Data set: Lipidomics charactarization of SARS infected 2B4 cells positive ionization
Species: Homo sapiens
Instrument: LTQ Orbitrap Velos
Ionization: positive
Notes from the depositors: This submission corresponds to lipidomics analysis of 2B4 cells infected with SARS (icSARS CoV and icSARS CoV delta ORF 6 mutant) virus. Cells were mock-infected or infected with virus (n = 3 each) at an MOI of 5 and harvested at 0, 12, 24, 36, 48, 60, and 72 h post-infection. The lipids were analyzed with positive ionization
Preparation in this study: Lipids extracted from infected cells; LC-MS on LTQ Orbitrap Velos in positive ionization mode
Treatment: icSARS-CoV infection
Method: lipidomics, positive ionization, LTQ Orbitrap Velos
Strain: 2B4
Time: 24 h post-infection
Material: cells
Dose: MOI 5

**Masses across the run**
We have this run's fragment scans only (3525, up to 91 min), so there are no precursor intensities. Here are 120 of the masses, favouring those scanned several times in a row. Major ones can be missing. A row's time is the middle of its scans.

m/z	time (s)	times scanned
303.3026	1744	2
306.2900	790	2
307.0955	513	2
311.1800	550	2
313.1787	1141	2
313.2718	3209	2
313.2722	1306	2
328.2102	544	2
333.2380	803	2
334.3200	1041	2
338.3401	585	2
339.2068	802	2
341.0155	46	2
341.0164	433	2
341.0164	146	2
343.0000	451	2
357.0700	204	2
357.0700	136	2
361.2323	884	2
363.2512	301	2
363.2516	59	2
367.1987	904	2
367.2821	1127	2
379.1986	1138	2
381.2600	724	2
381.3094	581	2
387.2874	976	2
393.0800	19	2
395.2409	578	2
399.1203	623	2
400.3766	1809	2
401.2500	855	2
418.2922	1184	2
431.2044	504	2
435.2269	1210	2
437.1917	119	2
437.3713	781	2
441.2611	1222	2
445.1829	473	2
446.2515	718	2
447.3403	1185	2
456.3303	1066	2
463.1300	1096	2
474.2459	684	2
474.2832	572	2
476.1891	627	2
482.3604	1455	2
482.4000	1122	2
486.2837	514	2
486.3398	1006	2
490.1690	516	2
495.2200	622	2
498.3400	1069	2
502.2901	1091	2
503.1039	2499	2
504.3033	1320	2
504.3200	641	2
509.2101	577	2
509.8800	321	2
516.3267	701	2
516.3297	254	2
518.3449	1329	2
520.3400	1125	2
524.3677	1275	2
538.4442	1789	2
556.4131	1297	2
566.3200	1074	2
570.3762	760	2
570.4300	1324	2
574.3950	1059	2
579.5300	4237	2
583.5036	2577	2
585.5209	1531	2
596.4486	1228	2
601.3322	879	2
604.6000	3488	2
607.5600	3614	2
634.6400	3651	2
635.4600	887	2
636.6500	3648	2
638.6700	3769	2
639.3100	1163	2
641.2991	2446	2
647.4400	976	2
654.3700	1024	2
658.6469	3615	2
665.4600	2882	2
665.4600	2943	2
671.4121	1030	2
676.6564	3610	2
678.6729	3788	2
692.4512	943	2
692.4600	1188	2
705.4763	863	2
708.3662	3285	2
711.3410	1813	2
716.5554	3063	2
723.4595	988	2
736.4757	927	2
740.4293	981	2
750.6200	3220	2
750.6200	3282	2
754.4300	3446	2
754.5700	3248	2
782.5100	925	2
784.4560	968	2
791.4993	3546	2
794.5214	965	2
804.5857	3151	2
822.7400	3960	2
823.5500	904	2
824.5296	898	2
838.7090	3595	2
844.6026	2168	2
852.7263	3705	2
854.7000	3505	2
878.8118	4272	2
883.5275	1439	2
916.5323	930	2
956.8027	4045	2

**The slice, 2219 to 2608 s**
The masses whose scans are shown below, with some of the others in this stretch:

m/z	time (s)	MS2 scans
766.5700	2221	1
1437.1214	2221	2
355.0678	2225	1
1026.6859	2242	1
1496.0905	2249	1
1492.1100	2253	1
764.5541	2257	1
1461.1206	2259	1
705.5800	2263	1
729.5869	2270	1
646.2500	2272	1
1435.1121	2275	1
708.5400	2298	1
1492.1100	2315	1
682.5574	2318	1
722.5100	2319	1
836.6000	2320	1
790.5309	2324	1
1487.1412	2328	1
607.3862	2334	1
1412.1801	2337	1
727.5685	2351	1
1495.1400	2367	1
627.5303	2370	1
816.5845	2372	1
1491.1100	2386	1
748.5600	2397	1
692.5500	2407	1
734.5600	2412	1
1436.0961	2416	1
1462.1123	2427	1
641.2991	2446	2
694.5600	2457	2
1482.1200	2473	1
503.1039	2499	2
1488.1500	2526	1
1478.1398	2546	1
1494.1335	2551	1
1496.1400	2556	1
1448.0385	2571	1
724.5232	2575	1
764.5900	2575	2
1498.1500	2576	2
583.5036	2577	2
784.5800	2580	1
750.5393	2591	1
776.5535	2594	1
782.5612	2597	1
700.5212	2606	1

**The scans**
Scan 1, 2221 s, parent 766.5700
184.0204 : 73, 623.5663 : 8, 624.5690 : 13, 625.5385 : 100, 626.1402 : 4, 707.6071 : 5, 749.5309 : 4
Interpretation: Ion formula probably C44H81NO7P+. This scan alone may not settle the call.

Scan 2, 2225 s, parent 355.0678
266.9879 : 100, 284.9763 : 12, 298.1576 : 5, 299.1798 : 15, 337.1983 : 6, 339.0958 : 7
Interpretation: Likely siloxane background ion. This scan alone may not settle the call.

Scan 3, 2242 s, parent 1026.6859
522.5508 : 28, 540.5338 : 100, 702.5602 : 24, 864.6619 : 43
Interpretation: Ion formula probably C52H100NO18+. This scan alone may not settle the call. Much of the strong signal is not assigned to this ion.

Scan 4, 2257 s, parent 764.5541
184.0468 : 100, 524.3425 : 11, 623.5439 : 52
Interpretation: Ion formula probably C44H79NO7P+.

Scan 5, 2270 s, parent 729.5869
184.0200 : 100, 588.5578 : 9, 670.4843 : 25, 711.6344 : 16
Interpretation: Ion formula probably C41H82N2O6P+. This scan alone may not settle the call.

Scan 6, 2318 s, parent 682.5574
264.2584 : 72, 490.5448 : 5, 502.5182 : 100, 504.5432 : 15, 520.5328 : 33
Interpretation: Likely inorganic or metal-containing ion.

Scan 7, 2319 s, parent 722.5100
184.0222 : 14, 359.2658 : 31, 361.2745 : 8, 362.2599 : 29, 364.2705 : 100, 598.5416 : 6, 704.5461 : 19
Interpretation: Ion formula C41H73NO7P+; adduct and structure open. This scan alone may not settle the call.

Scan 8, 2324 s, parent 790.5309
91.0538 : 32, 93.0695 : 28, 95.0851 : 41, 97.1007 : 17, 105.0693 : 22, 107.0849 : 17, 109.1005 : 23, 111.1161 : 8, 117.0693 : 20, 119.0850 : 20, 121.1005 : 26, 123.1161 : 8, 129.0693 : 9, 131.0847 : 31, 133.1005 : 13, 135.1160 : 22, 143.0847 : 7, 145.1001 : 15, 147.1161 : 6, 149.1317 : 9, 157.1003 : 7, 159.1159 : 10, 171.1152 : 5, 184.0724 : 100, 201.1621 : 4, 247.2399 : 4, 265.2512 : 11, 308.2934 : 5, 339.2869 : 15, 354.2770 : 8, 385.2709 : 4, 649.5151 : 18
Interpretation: Ion formula C45H77NO8P+; adduct and structure open.
Fragment ions:
  354.2770: C24H36NO+
  339.2869: C21H39O3+
  308.2934: C20H38NO+
  265.2512: C18H33O+
  201.1621: C15H21+
  184.0724: C5H15NO4P+
  171.1152: C13H15+
  159.1159: C12H15+
  157.1003: C12H13+
  149.1317: C11H17+
  147.1161: C11H15+
  145.1001: C11H13+
  143.0847: C11H11+
  135.1160: C10H15+
  133.1005: C10H13+
  131.0847: C10H11+
  129.0693: C10H9+
  123.1161: C9H15+
  121.1005: C9H13+
  119.0850: C9H11+
  117.0693: C9H9+
  111.1161: C8H15+
  109.1005: C8H13+
  107.0849: C8H11+
  105.0693: C8H9+
  97.1007: C7H13+
  95.0851: C7H11+
  93.0695: C7H9+
  91.0538: C7H7+

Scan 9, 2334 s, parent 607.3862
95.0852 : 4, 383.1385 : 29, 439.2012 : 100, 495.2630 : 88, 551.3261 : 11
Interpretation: Ion C38H56O4P+, likely [M+H]+ of C38H55O4P; structure open. Class: Organic phosphoric acids and derivatives.
Ranked candidates for C38H55O4P [M+H]+:
  CC(C)(C)c1ccc(OP(=O)(Oc2ccc(C(C)(C)C)cc2C(C)(C)C)Oc2ccc(C(C)(C)C)cc2C(C)(C)C)cc1 (in silico), p=16%
  (2-tert-butylphenyl) bis(2,4-ditert-butylphenyl) phosphate, CC(C)(C)c1ccc(OP(=O)(Oc2ccccc2C(C)(C)C)Oc2ccc(C(C)(C)C)cc2C(C)(C)C)c(C(C)(C)C)c1, p=4%
  something else, p=80%
Fragment ions:
  551.3261: C34H48O4P+ (C4H8 lost)
  495.2630: C30H40O4P+
  439.2012: C26H32O4P+
  383.1385: C22H24O4P+
  95.0852: C7H11+

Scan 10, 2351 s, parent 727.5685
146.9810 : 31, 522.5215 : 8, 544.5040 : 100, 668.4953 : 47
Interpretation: Ion C39H81N2NaO6P+, likely [M+Na]+ of C39H81N2O6P; structure open. Class: Sphingolipids.
Fragment ions:
  668.4953: C36H72NNaO6P+ (C3H9N lost)
  544.5040: C34H67NNaO2+
  522.5215: C34H68NO2+
  146.9810: C2H5NaO4P+

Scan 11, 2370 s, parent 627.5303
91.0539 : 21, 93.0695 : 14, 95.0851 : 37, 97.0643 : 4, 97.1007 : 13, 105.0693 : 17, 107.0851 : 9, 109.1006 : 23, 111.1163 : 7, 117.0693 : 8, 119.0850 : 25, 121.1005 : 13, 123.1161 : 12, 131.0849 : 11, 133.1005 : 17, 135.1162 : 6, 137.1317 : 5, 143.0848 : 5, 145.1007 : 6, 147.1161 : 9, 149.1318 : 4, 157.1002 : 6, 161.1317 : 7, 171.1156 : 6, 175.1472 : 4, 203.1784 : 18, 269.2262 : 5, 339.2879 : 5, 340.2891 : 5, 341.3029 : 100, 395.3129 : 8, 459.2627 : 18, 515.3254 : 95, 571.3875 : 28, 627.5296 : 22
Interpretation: Ion formula probably C41H71O4+.
Fragment ions:
  627.5296: C41H71O4+ precursor
  395.3129: C24H43O4+
  341.3029: C21H41O3+
  339.2879: C21H39O3+
  269.2262: C20H29+
  203.1784: C15H23+
  175.1472: C13H19+
  171.1156: C13H15+
  161.1317: C12H17+
  157.1002: C12H13+
  149.1318: C11H17+
  147.1161: C11H15+
  145.1007: C11H13+
  143.0848: C11H11+
  137.1317: C10H17+
  135.1162: C10H15+
  133.1005: C10H13+
  131.0849: C10H11+
  123.1161: C9H15+
  121.1005: C9H13+
  119.0850: C9H11+
  117.0693: C9H9+
  111.1163: C8H15+
  109.1006: C8H13+
  107.0851: C8H11+
  105.0693: C8H9+
  97.1007: C7H13+
  97.0643: C6H9O+
  95.0851: C7H11+
  93.0695: C7H9+
  91.0539: C7H7+

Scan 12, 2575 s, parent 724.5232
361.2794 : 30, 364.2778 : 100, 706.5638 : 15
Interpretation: Ion formula probably C41H75NO7P+. This scan alone may not settle the call.

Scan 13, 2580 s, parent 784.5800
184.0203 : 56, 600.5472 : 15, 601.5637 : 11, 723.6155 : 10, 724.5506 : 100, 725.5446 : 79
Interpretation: Ion formula probably C44H83NO8P+. This scan alone may not settle the call.

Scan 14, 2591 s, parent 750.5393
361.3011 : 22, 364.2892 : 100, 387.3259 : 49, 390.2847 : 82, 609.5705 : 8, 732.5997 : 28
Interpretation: Ion formula probably C43H77NO7P+. This scan alone may not settle the call.

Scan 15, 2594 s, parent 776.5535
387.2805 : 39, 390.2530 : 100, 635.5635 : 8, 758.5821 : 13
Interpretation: Ion formula probably C45H79NO7P+.

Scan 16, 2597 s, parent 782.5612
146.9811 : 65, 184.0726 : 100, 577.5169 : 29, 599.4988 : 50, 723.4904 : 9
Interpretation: Ion formula C42H82NNaO8P+; adduct and structure open.
Fragment ions:
  723.4904: C39H73NaO8P+ (C3H9N lost)
  577.5169: C37H69O4+
  146.9811: C2H5NaO4P+

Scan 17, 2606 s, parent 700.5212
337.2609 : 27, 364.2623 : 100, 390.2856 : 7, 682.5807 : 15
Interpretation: Ion formula probably C39H75NO7P+. This scan alone may not settle the call.
Fragment ions:
  364.2623: C25H34NO+
  337.2609: C20H35NO3+•

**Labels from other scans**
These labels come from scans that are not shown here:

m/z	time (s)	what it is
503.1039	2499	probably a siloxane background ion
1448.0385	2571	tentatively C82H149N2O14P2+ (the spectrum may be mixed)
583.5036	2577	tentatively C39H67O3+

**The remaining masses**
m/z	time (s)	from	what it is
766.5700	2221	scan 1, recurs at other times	tentatively C44H81NO7P+ (perhaps background, or a peak's tail)
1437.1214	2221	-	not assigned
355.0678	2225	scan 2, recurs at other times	probably a siloxane background ion (perhaps background, or a peak's tail)
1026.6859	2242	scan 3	tentatively C52H100NO18+ (the spectrum may be mixed)
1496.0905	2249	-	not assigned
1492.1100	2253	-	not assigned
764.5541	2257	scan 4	tentatively C44H79NO7P+
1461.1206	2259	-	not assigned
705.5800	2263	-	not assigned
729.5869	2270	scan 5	tentatively C41H82N2O6P+
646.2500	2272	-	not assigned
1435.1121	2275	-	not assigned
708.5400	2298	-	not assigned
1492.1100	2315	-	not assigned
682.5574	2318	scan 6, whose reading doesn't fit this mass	not assigned
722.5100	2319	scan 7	probably C41H73NO7P+
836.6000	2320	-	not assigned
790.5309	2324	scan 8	C45H77NO8P+
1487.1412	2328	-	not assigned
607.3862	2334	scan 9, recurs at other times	probably C38H55O4P [M+H]+ (perhaps background, or a peak's tail)
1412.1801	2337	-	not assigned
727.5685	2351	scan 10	probably C39H81N2O6P [M+Na]+
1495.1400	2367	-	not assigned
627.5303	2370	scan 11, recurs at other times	tentatively C41H71O4+ (perhaps background, or a peak's tail)
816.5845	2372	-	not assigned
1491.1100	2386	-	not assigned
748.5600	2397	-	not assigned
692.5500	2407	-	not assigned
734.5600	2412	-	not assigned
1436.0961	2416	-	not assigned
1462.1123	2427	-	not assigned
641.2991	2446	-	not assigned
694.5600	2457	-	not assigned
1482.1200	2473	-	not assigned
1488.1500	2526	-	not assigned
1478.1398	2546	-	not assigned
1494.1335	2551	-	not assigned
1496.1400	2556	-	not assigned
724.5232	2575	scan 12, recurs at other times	tentatively C41H75NO7P+ (perhaps background, or a peak's tail)
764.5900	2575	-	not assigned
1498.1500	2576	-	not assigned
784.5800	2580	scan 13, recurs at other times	tentatively C44H83NO8P+ (perhaps background, or a peak's tail)
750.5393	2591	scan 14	tentatively C43H77NO7P+
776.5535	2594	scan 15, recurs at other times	tentatively C45H79NO7P+ (perhaps background, or a peak's tail)
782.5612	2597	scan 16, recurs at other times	C42H82NNaO8P+ (perhaps background, or a peak's tail)
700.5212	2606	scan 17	tentatively C39H75NO7P+